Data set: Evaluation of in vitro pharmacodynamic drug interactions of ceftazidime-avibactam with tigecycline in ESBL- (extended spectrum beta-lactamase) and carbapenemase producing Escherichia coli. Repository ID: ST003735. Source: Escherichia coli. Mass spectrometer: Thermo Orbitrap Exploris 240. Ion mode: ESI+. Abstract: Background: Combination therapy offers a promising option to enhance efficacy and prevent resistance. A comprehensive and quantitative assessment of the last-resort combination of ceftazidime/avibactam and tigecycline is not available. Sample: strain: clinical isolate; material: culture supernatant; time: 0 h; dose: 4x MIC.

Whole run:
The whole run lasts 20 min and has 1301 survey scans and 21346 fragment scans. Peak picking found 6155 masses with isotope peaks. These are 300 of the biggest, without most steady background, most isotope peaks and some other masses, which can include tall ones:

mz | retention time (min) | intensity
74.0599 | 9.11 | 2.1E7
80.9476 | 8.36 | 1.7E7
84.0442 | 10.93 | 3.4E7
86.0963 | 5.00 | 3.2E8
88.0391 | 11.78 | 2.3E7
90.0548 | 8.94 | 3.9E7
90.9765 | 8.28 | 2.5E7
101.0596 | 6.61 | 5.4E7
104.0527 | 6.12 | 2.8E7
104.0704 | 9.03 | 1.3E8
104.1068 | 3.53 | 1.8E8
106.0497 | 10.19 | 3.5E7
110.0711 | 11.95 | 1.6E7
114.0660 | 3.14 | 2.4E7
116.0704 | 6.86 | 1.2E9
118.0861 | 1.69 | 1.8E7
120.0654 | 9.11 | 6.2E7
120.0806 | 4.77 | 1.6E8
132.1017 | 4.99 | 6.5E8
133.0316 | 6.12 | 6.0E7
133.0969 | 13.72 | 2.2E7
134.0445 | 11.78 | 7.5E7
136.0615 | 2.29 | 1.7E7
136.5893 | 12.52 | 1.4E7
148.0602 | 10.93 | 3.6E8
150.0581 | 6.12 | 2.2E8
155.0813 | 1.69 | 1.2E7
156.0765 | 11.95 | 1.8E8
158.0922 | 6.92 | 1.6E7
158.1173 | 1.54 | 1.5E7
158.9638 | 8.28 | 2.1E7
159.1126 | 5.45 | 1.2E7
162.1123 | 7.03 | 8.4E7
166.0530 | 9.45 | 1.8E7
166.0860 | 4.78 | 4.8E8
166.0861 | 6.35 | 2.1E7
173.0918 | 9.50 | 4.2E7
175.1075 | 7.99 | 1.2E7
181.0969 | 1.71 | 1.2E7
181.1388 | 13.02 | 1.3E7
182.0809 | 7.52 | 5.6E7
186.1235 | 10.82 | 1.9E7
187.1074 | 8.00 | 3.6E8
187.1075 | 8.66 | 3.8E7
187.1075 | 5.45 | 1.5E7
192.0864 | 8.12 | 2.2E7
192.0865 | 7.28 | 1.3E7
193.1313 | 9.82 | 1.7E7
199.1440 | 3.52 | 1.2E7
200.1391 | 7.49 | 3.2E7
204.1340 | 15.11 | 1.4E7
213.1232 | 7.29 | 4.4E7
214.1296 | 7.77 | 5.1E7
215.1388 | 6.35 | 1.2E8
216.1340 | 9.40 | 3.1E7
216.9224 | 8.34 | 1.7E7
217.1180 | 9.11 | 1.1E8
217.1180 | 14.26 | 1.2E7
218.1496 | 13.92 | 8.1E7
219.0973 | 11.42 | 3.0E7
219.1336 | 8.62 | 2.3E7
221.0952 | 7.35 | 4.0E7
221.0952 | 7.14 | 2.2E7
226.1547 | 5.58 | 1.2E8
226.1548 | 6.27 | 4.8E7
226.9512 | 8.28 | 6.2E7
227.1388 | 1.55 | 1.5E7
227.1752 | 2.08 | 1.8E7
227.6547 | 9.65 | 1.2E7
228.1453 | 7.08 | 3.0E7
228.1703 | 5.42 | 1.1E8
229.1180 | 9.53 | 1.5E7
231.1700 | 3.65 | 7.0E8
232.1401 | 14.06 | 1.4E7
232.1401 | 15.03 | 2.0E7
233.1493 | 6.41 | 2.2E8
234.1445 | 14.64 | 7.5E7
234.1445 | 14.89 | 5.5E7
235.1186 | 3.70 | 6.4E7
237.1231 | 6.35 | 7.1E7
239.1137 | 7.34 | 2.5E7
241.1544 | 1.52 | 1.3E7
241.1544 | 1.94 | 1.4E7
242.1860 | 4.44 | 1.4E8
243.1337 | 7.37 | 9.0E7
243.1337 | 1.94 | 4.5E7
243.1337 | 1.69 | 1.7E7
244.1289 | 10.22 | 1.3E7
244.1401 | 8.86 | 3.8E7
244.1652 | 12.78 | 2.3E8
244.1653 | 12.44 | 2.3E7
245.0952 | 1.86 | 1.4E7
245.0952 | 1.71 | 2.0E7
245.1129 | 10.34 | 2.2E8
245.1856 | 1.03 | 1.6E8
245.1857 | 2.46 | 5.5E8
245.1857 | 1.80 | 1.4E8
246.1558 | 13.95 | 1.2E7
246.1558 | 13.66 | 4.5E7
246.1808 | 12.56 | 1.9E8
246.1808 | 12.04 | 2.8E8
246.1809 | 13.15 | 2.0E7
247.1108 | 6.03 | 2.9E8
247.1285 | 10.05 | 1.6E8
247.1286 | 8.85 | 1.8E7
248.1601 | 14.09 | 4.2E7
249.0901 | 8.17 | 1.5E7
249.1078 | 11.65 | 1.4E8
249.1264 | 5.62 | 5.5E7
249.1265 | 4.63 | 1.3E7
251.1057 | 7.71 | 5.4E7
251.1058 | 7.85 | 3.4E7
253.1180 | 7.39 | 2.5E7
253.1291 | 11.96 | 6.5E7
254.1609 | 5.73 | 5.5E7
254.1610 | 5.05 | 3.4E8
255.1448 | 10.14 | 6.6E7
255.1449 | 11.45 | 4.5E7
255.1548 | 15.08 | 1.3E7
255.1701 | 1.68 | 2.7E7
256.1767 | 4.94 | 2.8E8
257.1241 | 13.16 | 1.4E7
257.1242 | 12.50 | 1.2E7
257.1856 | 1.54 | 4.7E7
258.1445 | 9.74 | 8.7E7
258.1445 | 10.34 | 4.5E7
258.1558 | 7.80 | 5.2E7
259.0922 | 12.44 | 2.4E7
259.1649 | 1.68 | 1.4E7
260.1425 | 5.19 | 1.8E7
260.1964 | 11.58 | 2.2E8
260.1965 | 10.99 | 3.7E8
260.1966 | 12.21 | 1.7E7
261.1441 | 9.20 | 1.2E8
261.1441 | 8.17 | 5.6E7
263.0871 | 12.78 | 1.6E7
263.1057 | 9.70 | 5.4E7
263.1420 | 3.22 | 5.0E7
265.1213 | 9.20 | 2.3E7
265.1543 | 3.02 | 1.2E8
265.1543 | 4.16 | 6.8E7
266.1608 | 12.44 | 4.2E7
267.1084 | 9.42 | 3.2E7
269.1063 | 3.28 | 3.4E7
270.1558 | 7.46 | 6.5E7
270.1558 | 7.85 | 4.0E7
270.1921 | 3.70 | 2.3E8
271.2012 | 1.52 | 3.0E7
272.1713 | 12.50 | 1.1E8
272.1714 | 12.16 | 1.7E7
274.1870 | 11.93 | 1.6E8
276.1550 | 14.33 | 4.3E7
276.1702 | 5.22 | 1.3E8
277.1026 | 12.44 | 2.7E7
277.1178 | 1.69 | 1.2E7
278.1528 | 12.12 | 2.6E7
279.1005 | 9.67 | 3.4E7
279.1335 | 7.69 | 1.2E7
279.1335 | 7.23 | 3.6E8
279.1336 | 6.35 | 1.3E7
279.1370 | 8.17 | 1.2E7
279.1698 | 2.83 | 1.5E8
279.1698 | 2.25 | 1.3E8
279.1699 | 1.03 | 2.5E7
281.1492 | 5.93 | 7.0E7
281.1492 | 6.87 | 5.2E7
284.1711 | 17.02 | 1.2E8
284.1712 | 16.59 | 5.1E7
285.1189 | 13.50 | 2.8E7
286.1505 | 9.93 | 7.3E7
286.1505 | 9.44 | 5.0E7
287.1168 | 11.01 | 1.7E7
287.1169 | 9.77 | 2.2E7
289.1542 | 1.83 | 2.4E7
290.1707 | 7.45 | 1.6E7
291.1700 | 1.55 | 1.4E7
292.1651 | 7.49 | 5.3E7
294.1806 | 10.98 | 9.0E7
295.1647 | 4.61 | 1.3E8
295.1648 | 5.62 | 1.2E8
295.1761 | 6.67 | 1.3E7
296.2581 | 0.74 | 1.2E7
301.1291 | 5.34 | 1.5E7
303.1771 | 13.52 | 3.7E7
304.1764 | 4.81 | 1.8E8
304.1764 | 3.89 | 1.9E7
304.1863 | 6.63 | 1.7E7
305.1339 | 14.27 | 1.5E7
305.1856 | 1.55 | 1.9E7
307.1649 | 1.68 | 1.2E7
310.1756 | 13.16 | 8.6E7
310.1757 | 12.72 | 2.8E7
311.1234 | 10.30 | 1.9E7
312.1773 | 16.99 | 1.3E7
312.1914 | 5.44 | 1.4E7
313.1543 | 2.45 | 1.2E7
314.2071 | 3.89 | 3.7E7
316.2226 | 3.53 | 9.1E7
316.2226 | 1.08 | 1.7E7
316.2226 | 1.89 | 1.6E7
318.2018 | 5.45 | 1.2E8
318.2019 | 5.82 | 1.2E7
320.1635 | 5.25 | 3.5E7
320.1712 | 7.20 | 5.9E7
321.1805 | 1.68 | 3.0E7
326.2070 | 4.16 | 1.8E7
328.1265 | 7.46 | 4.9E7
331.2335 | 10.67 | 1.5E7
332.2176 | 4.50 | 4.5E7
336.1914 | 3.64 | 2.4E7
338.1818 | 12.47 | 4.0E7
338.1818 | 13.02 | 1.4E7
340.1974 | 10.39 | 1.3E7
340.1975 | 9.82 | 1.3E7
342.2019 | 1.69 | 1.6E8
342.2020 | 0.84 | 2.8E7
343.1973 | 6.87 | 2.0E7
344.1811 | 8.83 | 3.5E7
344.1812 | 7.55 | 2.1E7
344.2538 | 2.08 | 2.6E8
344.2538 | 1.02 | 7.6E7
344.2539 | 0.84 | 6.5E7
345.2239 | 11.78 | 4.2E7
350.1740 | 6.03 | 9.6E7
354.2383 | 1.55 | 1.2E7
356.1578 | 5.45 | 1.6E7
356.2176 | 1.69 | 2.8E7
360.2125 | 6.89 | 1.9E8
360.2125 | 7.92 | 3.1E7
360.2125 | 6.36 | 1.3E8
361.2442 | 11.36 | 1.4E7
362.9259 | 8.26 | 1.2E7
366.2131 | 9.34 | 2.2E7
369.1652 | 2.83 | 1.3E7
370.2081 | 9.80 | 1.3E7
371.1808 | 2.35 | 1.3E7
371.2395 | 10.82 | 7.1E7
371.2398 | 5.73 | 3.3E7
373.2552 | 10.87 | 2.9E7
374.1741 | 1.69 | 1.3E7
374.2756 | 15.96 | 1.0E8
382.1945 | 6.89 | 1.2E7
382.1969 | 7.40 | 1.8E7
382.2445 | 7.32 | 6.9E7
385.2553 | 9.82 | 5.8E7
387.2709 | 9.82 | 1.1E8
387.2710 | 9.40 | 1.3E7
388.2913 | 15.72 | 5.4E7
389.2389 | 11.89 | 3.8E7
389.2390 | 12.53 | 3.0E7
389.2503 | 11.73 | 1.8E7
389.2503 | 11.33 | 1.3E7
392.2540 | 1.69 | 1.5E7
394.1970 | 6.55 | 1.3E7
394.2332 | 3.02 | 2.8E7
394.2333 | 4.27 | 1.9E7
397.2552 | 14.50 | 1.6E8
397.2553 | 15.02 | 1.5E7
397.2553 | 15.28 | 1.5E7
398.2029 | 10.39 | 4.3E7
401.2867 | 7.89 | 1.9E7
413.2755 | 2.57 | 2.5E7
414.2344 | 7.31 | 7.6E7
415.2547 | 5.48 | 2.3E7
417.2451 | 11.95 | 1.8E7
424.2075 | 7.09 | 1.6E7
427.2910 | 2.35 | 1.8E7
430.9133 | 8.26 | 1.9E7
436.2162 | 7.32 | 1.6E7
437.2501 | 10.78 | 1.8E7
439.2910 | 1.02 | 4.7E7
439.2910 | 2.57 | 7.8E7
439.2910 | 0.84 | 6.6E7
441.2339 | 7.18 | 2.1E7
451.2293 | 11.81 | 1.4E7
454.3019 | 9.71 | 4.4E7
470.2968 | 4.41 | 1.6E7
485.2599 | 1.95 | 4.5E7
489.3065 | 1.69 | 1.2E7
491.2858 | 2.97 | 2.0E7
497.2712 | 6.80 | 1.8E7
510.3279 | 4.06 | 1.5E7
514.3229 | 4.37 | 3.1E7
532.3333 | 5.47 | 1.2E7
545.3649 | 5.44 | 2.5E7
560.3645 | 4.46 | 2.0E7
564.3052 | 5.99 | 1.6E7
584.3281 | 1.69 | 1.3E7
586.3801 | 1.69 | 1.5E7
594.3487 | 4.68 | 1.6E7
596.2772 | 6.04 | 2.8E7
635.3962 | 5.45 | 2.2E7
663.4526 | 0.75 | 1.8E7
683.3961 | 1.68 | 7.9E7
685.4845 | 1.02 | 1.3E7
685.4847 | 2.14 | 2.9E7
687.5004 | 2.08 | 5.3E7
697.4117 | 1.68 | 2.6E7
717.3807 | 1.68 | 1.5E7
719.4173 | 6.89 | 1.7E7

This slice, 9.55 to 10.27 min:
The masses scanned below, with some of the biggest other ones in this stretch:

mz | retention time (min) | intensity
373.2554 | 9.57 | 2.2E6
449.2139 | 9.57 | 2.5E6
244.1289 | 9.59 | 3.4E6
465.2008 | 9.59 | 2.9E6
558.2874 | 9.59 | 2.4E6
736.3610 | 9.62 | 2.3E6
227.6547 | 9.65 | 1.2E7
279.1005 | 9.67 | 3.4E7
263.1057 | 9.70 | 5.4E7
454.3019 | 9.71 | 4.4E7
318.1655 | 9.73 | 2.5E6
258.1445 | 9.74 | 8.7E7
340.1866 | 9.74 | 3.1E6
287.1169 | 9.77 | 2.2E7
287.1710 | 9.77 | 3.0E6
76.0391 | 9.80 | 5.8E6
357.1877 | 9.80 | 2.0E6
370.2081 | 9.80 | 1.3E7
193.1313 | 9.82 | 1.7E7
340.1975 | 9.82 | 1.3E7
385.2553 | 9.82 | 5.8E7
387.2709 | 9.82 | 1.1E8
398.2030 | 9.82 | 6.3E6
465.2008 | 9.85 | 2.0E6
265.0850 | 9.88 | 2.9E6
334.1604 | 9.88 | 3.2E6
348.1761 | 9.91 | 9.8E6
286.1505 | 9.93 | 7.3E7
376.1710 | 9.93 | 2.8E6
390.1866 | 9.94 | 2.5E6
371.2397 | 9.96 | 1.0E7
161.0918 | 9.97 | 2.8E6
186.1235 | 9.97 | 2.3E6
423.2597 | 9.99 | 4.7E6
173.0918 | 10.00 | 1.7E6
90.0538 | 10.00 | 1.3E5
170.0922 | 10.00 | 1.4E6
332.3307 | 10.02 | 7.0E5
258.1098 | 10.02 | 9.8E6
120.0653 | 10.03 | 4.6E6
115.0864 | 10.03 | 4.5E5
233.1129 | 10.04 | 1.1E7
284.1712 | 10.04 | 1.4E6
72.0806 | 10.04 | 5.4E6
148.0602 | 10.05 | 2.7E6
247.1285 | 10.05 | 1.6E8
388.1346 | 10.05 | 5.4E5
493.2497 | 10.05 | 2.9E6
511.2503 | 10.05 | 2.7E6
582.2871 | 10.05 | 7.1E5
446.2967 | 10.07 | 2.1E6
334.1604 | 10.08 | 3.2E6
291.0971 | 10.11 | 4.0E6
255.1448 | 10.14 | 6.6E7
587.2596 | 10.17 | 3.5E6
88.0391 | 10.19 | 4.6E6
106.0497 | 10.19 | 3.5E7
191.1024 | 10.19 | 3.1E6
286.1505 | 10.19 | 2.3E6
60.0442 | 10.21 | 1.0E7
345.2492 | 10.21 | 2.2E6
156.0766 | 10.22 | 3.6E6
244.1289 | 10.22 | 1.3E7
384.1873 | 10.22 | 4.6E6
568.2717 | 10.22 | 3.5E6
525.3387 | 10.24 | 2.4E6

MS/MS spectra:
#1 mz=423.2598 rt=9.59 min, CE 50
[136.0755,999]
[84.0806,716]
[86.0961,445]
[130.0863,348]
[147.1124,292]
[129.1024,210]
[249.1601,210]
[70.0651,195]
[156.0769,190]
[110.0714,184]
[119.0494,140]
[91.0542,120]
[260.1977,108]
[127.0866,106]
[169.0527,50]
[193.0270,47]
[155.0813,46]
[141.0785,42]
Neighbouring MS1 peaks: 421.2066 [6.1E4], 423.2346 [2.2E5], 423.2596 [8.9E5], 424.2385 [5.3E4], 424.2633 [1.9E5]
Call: Ion C21H35N4O5+, likely [M+H]+ of C21H34N4O5; structure open. Likely class: Polypeptides.
Annotated peaks: m/z 249.1601 C14H21N2O2+; m/z 156.0769 C6H10N3O2+; m/z 155.0813 C7H11N2O2+; m/z 147.1124 C6H15N2O2+; m/z 136.0755 C8H10NO+; m/z 130.0863 C6H12NO2+; m/z 129.1024 C6H13N2O+; m/z 127.0866 C6H11N2O+; m/z 119.0494 C8H7O+; m/z 110.0714 C5H8N3+; m/z 91.0542 C7H7+; m/z 86.0961 C5H12N+; m/z 84.0806 C5H10N+; m/z 70.0651 C4H8N+
Structure candidates for C21H34N4O5 [M+H]+, most likely first: tyrosylleucyllysine, CC(C)CC(NC(=O)C(N)Cc1ccc(O)cc1)C(=O)NC(CCCCN)C(=O)O (0.18); tyrosylisoleucyllysine, CCC(C)C(NC(=O)C(N)Cc1ccc(O)cc1)C(=O)NC(CCCCN)C(=O)O (0.04); something else (0.78)

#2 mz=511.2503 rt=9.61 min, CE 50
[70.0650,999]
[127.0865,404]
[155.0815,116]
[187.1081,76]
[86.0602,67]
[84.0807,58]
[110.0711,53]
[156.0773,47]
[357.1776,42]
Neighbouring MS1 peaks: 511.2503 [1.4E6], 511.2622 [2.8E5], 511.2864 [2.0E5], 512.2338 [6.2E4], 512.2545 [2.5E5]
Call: [M+H]+ of C22H34N6O8; a weak lead is CC(NC(=O)C1CCCN1C(=O)CNC(=O)C1CC(O)CN1C(=O)C1CCCN1C(=O)CN)C(=O)O or something close to it. Likely class: Polypeptides.
Annotated peaks: m/z 187.1081 C8H15N2O3+; m/z 156.0773 C6H10N3O2+; m/z 155.0815 C7H11N2O2+; m/z 127.0865 C6H11N2O+; m/z 110.0711 C5H8N3+; m/z 86.0602 C4H8NO+; m/z 84.0807 C5H10N+; m/z 70.0650 C4H8N+

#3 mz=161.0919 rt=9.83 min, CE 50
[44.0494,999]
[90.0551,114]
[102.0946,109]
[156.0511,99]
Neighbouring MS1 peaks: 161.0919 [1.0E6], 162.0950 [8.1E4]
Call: Ion C6H13N2O3+, likely [M+H]+ of C6H12N2O3; structure open. A better scan would help confirm this.
Annotated peaks: m/z 90.0551 C3H8NO2+ (C3H5NO lost); m/z 44.0494 C2H6N+
Structure candidates for C6H12N2O3 [M+H]+, most likely first: alanyl-L-alanine, CC(N)C(=O)NC(C)C(=O)O (0.17); something else (0.83)

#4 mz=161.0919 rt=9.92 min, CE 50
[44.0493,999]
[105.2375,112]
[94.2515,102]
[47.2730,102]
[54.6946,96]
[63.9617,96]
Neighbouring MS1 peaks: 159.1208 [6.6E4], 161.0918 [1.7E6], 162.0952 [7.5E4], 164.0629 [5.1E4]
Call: Ion C6H13N2O3+, likely [M+H]+ of C6H12N2O3; structure open. Likely class: Carboxylic acids and derivatives. A better scan would help confirm this.
Annotated peaks: m/z 44.0493 C2H6N+
Structure candidates for C6H12N2O3 [M+H]+, most likely first: Daminozide, CN(C)NC(=O)CCC(=O)O (0.31); something else (0.69)

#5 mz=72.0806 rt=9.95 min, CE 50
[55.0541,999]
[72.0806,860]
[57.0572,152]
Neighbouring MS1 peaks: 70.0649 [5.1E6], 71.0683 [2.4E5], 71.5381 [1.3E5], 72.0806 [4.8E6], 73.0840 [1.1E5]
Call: Ion formula C4H10N+; adduct and structure open. May be an in-source fragment.
Annotated peaks: m/z 72.0806 precursor; m/z 55.0541 C4H7+ (NH3 lost)

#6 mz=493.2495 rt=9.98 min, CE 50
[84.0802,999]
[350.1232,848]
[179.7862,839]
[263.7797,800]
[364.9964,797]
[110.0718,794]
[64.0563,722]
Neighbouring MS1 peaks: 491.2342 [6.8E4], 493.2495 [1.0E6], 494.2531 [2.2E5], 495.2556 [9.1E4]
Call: Ion formula probably C20H37N4O10+. This ion alone may not settle the call. Some main peaks are unassigned, so the spectrum may be mixed.

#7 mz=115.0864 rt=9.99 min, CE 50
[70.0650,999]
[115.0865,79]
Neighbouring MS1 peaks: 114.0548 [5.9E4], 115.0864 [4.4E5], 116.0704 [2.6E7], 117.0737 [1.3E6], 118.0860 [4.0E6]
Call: Ion C5H11N2O+, likely [M+H]+ of C5H10N2O; structure open. Likely class: Carboxylic acids and derivatives.
Annotated peaks: m/z 115.0865 precursor; m/z 70.0650 C4H8N+ (CH3NO lost)
Structure candidates for C5H10N2O [M+H]+, most likely first: prolinamide, NC(=O)C1CCCN1 (0.32); something else (0.68)

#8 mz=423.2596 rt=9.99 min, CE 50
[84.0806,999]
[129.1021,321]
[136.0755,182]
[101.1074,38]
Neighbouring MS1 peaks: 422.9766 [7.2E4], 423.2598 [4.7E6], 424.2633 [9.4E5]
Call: Ion C21H35N4O5+, likely [M+H]+ of C21H34N4O5; structure open. Likely class: Polypeptides.
Annotated peaks: m/z 136.0755 C8H10NO+; m/z 129.1021 C6H13N2O+; m/z 84.0806 C5H10N+

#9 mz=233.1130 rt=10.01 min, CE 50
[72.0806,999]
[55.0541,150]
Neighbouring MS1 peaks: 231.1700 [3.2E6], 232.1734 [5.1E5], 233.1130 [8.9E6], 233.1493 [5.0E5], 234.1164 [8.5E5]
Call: Likely H-val-asp-oh, CC(C)C(N)C(=O)NC(CC(=O)O)C(=O)O or a close isomer (C9H16N2O5, [M+H]+). Likely class: Carboxylic acids and derivatives.
Annotated peaks: m/z 72.0806 C4H10N+; m/z 55.0541 C4H7+

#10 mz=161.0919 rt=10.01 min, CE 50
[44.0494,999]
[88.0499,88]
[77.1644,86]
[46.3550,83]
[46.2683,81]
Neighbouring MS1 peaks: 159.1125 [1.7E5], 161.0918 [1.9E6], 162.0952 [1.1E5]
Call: [M+H]+ of C6H12N2O3; a weak lead is alanyl-L-alanine, CC(N)C(=O)NC(C)C(=O)O or something close to it. Likely class: Carboxylic acids and derivatives. A better scan would help confirm this.
Annotated peaks: m/z 44.0494 C2H6N+
Structure candidates for C6H12N2O3 [M+H]+, most likely first: alanyl-L-alanine, CC(N)C(=O)NC(C)C(=O)O (0.40); something else (0.60)

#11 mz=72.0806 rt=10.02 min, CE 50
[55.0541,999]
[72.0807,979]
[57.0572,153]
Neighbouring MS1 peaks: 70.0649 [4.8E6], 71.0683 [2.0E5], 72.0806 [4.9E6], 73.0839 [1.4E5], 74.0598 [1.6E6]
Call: Ion formula C4H10N+; adduct and structure open. May be an in-source fragment.
Annotated peaks: m/z 72.0807 precursor; m/z 55.0541 C4H7+ (NH3 lost)

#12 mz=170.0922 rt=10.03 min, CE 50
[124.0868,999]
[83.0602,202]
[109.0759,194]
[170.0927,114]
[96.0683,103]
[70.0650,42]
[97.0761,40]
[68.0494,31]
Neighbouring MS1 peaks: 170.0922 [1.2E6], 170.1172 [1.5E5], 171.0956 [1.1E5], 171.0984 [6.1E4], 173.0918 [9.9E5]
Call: Likely 1-Methyl-L-histidine, Cn1cnc(CC(N)C(=O)O)c1 (C7H11N3O2, [M+H]+).
Annotated peaks: m/z 170.0927 precursor; m/z 124.0868 C6H10N3+ (CH2O2 lost); m/z 109.0759 C6H9N2+ (CH3NO2 lost); m/z 97.0761 C5H9N2+ (C2H3NO2 lost); m/z 83.0602 C4H7N2+ (C3H5NO2 lost); m/z 70.0650 C4H8N+
Structure candidates for C7H11N3O2 [M+H]+, most likely first: 1-Methyl-L-histidine, Cn1cnc(CC(N)C(=O)O)c1 (0.87); something else (0.13)

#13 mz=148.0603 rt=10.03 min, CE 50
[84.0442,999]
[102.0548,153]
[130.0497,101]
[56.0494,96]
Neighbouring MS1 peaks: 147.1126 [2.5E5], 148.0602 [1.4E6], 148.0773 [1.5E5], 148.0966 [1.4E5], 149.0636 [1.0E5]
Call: [M+H]+ of glutamic acid (C5H9NO4); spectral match. C(N)(CCC(=O)O)C(=O)O. Class: Organic acids and derivatives > Carboxylic acids and derivatives.
Annotated peaks: m/z 130.0497 C5H8NO3+ (H2O lost); m/z 102.0548 C4H8NO2+ (CH2O2 lost); m/z 84.0442 C4H6NO+ (CH2O2 + H2O lost); m/z 56.0494 C3H6N+ (C2H4O4 lost)

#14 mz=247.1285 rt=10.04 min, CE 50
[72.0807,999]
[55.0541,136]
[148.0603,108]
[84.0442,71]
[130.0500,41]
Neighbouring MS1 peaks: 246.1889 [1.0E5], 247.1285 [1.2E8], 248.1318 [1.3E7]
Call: [M+H]+, C10H18N2O5, CC(C)C(N)C(=O)NC(CCC(=O)O)C(=O)O, Val-Glu [level 2]. Compound class: Organic acids and derivatives / Carboxylic acids and derivatives.
Annotated peaks: m/z 148.0603 C5H10NO4+ (C5H9NO lost); m/z 130.0500 C5H8NO3+; m/z 84.0442 C4H6NO+; m/z 72.0807 C4H10N+ valine immonium; m/z 55.0541 C4H7+

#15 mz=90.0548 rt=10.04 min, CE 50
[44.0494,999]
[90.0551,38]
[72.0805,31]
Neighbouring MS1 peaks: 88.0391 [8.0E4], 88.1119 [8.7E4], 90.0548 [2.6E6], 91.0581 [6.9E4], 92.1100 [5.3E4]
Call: Ion formula C3H8NO2+; adduct and structure open. May be an in-source fragment.
Annotated peaks: m/z 90.0551 precursor; m/z 44.0494 C2H6N+ (CH2O2 lost)

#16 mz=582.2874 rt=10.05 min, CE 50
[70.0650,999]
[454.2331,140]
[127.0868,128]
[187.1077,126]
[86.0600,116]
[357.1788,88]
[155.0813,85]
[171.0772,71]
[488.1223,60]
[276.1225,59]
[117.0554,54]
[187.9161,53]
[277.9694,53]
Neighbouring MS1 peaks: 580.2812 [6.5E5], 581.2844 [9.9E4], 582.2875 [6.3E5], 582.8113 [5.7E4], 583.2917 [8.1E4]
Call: Ion formula probably C25H40N7O9+.
Annotated peaks: m/z 454.2331 C23H30N6O4+•; m/z 276.1225 C15H18NO4+; m/z 187.1077 C8H15N2O3+; m/z 171.0772 C7H11N2O3+; m/z 155.0813 C7H11N2O2+; m/z 127.0868 C6H11N2O+; m/z 117.0554 C5H9O3+; m/z 86.0600 C4H8NO+; m/z 70.0650 C4H8N+

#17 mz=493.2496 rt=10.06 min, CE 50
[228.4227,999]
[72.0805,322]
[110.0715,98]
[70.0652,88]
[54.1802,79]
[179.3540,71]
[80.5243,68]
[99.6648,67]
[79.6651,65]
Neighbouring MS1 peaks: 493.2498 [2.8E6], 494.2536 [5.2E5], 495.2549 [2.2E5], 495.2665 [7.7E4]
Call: Comes out with scan 14, and the two masses fit one molecule, C10H18N2O5, as [M+H]+ there and [2M+H]+ here. The ion is then C20H37N4O10+.

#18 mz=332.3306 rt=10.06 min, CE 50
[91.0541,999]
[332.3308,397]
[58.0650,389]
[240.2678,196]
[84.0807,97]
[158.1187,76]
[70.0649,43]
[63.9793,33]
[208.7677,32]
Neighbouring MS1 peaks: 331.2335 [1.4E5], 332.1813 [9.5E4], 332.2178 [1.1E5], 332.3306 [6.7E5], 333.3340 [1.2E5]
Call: Ion formula C23H42N+; adduct and structure open.
Annotated peaks: m/z 332.3308 precursor; m/z 240.2678 C16H34N+ (C7H8 lost); m/z 91.0541 C7H7+; m/z 84.0807 C5H10N+; m/z 70.0649 C4H8N+; m/z 58.0650 C3H8N+

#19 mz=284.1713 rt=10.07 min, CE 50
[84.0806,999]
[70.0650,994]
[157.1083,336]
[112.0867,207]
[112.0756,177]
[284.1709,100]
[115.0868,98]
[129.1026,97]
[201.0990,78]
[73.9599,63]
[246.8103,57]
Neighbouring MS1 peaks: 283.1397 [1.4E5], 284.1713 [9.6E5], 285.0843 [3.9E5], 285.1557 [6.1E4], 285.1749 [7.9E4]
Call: Ion formula C12H22N5O3+; adduct and structure open. Likely class: Carboxylic acids and derivatives.
Annotated peaks: m/z 284.1709 precursor; m/z 157.1083 C6H13N4O+; m/z 129.1026 C6H13N2O+; m/z 115.0868 C5H11N2O+; m/z 112.0867 C5H10N3+; m/z 112.0756 C6H10NO+; m/z 84.0806 C5H10N+; m/z 70.0650 C4H8N+

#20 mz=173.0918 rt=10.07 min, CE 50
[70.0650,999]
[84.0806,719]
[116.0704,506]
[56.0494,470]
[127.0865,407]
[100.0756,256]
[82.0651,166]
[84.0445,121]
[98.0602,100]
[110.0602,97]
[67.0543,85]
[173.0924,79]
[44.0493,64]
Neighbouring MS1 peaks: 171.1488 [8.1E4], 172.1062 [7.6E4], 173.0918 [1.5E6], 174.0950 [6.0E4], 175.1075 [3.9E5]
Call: Ion formula C7H13N2O3+; adduct and structure open.
Annotated peaks: m/z 173.0924 precursor; m/z 127.0865 C6H11N2O+ (CH2O2 lost); m/z 116.0704 C5H10NO2+ (C2H3NO lost); m/z 110.0602 C6H8NO+ (CH5NO2 lost); m/z 100.0756 C5H10NO+ (C2H3NO2 lost); m/z 98.0602 C5H8NO+ (C2H5NO2 lost); m/z 84.0806 C5H10N+ (C2H3NO3 lost); m/z 84.0445 C4H6NO+ (C3H7NO2 lost); m/z 82.0651 C5H8N+ (C2H5NO3 lost); m/z 70.0650 C4H8N+; m/z 67.0543 C5H7+; m/z 56.0494 C3H6N+; m/z 44.0493 C2H6N+

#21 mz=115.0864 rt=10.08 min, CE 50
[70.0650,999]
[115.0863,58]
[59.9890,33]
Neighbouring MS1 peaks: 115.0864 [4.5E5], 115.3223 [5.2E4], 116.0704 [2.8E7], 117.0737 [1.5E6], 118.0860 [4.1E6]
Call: Ion formula C5H11N2O+; adduct and structure open. A better scan would help confirm this.
Annotated peaks: m/z 115.0863 precursor; m/z 70.0650 C4H8N+ (CH3NO lost)
Structure candidates for C5H10N2O [M+H]+, most likely first: prolinamide, NC(=O)C1CCCN1 (0.22); something else (0.78)

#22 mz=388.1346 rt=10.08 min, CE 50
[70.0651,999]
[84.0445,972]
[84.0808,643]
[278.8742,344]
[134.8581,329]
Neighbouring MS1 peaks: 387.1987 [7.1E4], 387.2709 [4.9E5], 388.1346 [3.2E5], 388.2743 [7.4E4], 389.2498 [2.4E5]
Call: Ion formula probably C15H22N3O9+. A better scan would help confirm this.
Annotated peaks: m/z 84.0808 C5H10N+; m/z 84.0445 C4H6NO+; m/z 70.0651 C4H8N+

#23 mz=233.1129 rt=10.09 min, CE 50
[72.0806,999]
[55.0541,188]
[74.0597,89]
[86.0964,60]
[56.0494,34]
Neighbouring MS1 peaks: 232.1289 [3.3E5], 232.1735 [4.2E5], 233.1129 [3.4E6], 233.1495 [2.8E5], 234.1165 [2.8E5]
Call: Ion C9H17N2O5+, likely [M+H]+ of C9H16N2O5; structure open. Likely class: Carboxylic acids and derivatives.
Annotated peaks: m/z 86.0964 C5H12N+; m/z 74.0597 C3H8NO+; m/z 72.0806 C4H10N+; m/z 55.0541 C4H7+
Structure candidates for C9H16N2O5 [M+H]+, most likely first: H-val-asp-oh, CC(C)C(N)C(=O)NC(CC(=O)O)C(=O)O (0.46); something else (0.54)

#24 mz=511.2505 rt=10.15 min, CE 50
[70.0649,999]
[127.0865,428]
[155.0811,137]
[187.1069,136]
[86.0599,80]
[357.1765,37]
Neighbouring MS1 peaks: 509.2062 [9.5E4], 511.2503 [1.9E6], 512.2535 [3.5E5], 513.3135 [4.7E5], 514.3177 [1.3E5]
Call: [M+H]+ of C22H34N6O8; a weak lead is CC(NC(=O)C1CCCN1C(=O)CNC(=O)C1CC(O)CN1C(=O)C1CCCN1C(=O)CN)C(=O)O or something close to it.
Annotated peaks: m/z 187.1069 C8H15N2O3+; m/z 155.0811 C7H11N2O2+; m/z 127.0865 C6H11N2O+; m/z 86.0599 C4H8NO+; m/z 70.0649 C4H8N+

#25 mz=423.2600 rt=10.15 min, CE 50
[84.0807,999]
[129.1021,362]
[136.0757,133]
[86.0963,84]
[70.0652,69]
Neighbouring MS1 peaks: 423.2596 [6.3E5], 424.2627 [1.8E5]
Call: Ion C21H35N4O5+, likely [M+H]+ of C21H34N4O5; structure open. Likely class: Polypeptides.
Annotated peaks: m/z 136.0757 C8H10NO+; m/z 129.1021 C6H13N2O+; m/z 86.0963 C5H12N+; m/z 84.0807 C5H10N+; m/z 70.0652 C4H8N+

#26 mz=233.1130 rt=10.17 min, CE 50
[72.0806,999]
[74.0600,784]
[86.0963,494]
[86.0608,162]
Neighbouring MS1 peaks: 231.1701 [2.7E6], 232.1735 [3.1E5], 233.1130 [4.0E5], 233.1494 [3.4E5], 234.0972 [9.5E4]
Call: Ion C9H17N2O5+, likely [M+H]+ of C9H16N2O5; structure open. Likely class: Carboxylic acids and derivatives.
Annotated peaks: m/z 86.0963 C5H12N+; m/z 86.0608 C4H8NO+; m/z 74.0600 C3H8NO+; m/z 72.0806 C4H10N+

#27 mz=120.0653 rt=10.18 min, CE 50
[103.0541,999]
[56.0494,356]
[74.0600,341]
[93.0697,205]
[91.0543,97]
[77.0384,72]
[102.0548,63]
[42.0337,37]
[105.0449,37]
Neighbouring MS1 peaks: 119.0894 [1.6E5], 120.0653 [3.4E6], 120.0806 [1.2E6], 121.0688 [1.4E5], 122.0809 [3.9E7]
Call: Ion formula C4H10NO3+; adduct and structure open.

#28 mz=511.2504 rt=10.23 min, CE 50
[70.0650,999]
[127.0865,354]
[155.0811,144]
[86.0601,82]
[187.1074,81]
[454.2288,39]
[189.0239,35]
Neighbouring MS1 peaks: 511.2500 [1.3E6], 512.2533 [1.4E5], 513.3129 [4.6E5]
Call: [M+H]+ of C22H34N6O8; a weak lead is CC(NC(=O)C1CCCN1C(=O)CNC(=O)C1CC(O)CN1C(=O)C1CCCN1C(=O)CN)C(=O)O or something close to it.
Annotated peaks: m/z 187.1074 C8H15N2O3+; m/z 155.0811 C7H11N2O2+; m/z 127.0865 C6H11N2O+; m/z 86.0601 C4H8NO+; m/z 70.0650 C4H8N+

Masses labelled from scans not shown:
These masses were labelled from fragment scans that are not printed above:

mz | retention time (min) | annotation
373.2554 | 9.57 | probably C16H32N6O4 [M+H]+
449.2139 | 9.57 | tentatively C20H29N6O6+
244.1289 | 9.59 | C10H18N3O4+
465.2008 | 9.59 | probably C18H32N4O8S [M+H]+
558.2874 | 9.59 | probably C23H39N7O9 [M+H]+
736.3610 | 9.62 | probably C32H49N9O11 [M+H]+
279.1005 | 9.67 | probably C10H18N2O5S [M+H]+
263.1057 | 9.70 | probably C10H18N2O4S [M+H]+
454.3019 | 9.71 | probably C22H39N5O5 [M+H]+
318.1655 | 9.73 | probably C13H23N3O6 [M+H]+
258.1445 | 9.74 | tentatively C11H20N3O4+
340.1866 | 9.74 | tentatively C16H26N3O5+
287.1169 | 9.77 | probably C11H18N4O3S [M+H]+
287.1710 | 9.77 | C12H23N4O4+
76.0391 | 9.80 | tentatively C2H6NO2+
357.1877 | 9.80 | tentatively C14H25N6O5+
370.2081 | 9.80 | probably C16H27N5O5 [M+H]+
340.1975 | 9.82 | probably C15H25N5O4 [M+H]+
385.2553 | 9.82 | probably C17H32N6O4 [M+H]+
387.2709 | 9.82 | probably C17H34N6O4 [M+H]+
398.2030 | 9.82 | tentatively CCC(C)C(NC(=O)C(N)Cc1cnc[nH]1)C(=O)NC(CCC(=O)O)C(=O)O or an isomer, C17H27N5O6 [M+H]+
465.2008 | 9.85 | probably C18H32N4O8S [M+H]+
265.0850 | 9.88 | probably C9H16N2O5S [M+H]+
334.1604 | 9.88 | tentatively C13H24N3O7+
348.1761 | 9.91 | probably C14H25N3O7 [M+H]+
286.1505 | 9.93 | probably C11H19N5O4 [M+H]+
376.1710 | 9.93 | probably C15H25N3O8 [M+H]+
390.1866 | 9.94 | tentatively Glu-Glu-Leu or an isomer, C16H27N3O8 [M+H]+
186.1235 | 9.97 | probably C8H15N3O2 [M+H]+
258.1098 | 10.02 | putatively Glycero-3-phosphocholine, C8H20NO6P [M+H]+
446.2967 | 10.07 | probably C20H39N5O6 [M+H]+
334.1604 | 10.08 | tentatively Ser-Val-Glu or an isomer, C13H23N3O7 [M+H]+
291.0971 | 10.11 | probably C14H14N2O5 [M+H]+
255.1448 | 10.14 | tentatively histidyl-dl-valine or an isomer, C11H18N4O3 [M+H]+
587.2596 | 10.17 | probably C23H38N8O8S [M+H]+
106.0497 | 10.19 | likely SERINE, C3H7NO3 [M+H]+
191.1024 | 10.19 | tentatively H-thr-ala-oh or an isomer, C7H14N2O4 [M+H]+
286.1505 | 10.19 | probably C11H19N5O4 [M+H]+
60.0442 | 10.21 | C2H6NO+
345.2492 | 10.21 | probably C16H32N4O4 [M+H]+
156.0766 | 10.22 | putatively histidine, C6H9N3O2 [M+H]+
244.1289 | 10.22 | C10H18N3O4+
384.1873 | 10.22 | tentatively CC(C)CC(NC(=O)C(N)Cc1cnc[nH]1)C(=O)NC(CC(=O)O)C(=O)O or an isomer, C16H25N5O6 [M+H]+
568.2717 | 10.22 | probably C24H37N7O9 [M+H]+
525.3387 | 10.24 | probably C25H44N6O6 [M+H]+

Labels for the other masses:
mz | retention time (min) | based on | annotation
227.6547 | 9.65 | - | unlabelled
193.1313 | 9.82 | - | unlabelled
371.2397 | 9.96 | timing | probably [2M+H]+ of the molecule that gives 186.1235 (C8H15N3O2)
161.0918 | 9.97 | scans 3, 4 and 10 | tentatively alanyl-L-alanine or an isomer, C6H12N2O3 [M+H]+
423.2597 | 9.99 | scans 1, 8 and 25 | probably C21H34N4O5 [M+H]+
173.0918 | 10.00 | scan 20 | C7H13N2O3+
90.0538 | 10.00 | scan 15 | C3H8NO2+
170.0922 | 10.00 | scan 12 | likely 1-Methyl-L-histidine, C7H11N3O2 [M+H]+
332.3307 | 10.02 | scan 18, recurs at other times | C23H42N+ (perhaps background, or a peak's tail)
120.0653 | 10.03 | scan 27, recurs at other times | probably C4H10NO3+ (perhaps background, or a peak's tail)
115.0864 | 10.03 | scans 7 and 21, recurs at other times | probably C5H10N2O [M+H]+ (perhaps background, or a peak's tail)
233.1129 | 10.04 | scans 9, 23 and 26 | likely H-val-asp-oh or an isomer, C9H16N2O5 [M+H]+
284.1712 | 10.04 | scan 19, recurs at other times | C12H22N5O3+ (perhaps background, or a peak's tail)
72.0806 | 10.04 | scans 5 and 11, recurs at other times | C4H10N+ (perhaps background, or a peak's tail)
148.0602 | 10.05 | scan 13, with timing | putatively glutamic acid, C5H9NO4 [M+H]+, though it may just be an in-source fragment of the molecule that gives 247.1285 (putatively Val-Glu)
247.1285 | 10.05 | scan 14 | putatively Val-Glu, C10H18N2O5 [M+H]+
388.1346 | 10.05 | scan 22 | tentatively C15H22N3O9+
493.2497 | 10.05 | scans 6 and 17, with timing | probably [2M+H]+ of the molecule that gives 247.1285 (putatively Val-Glu)
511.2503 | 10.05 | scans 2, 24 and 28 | tentatively CC(NC(=O)C1CCCN1C(=O)CNC(=O)C1CC(O)CN1C(=O)C1CCCN1C(=O)CN)C(=O)O or an isomer, C22H34N6O8 [M+H]+
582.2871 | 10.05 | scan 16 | tentatively C25H40N7O9+
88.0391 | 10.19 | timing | probably [M+H-H2O]+ of the molecule that gives 106.0497 (likely SERINE)

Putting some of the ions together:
- At 9.97 min, 2 masses probably come from one molecule, C8H15N3O2: 186.1235 [M+H]+ and 371.2397 [2M+H]+.
- At 10.05 min, 2 masses probably come from one molecule, putatively Val-Glu (C10H18N2O5): 247.1285 [M+H]+ and 493.2497 [2M+H]+.
- At 10.19 min, 2 masses probably come from one molecule, likely SERINE (C3H7NO3): 106.0497 [M+H]+ and 88.0391 [M+H-H2O]+.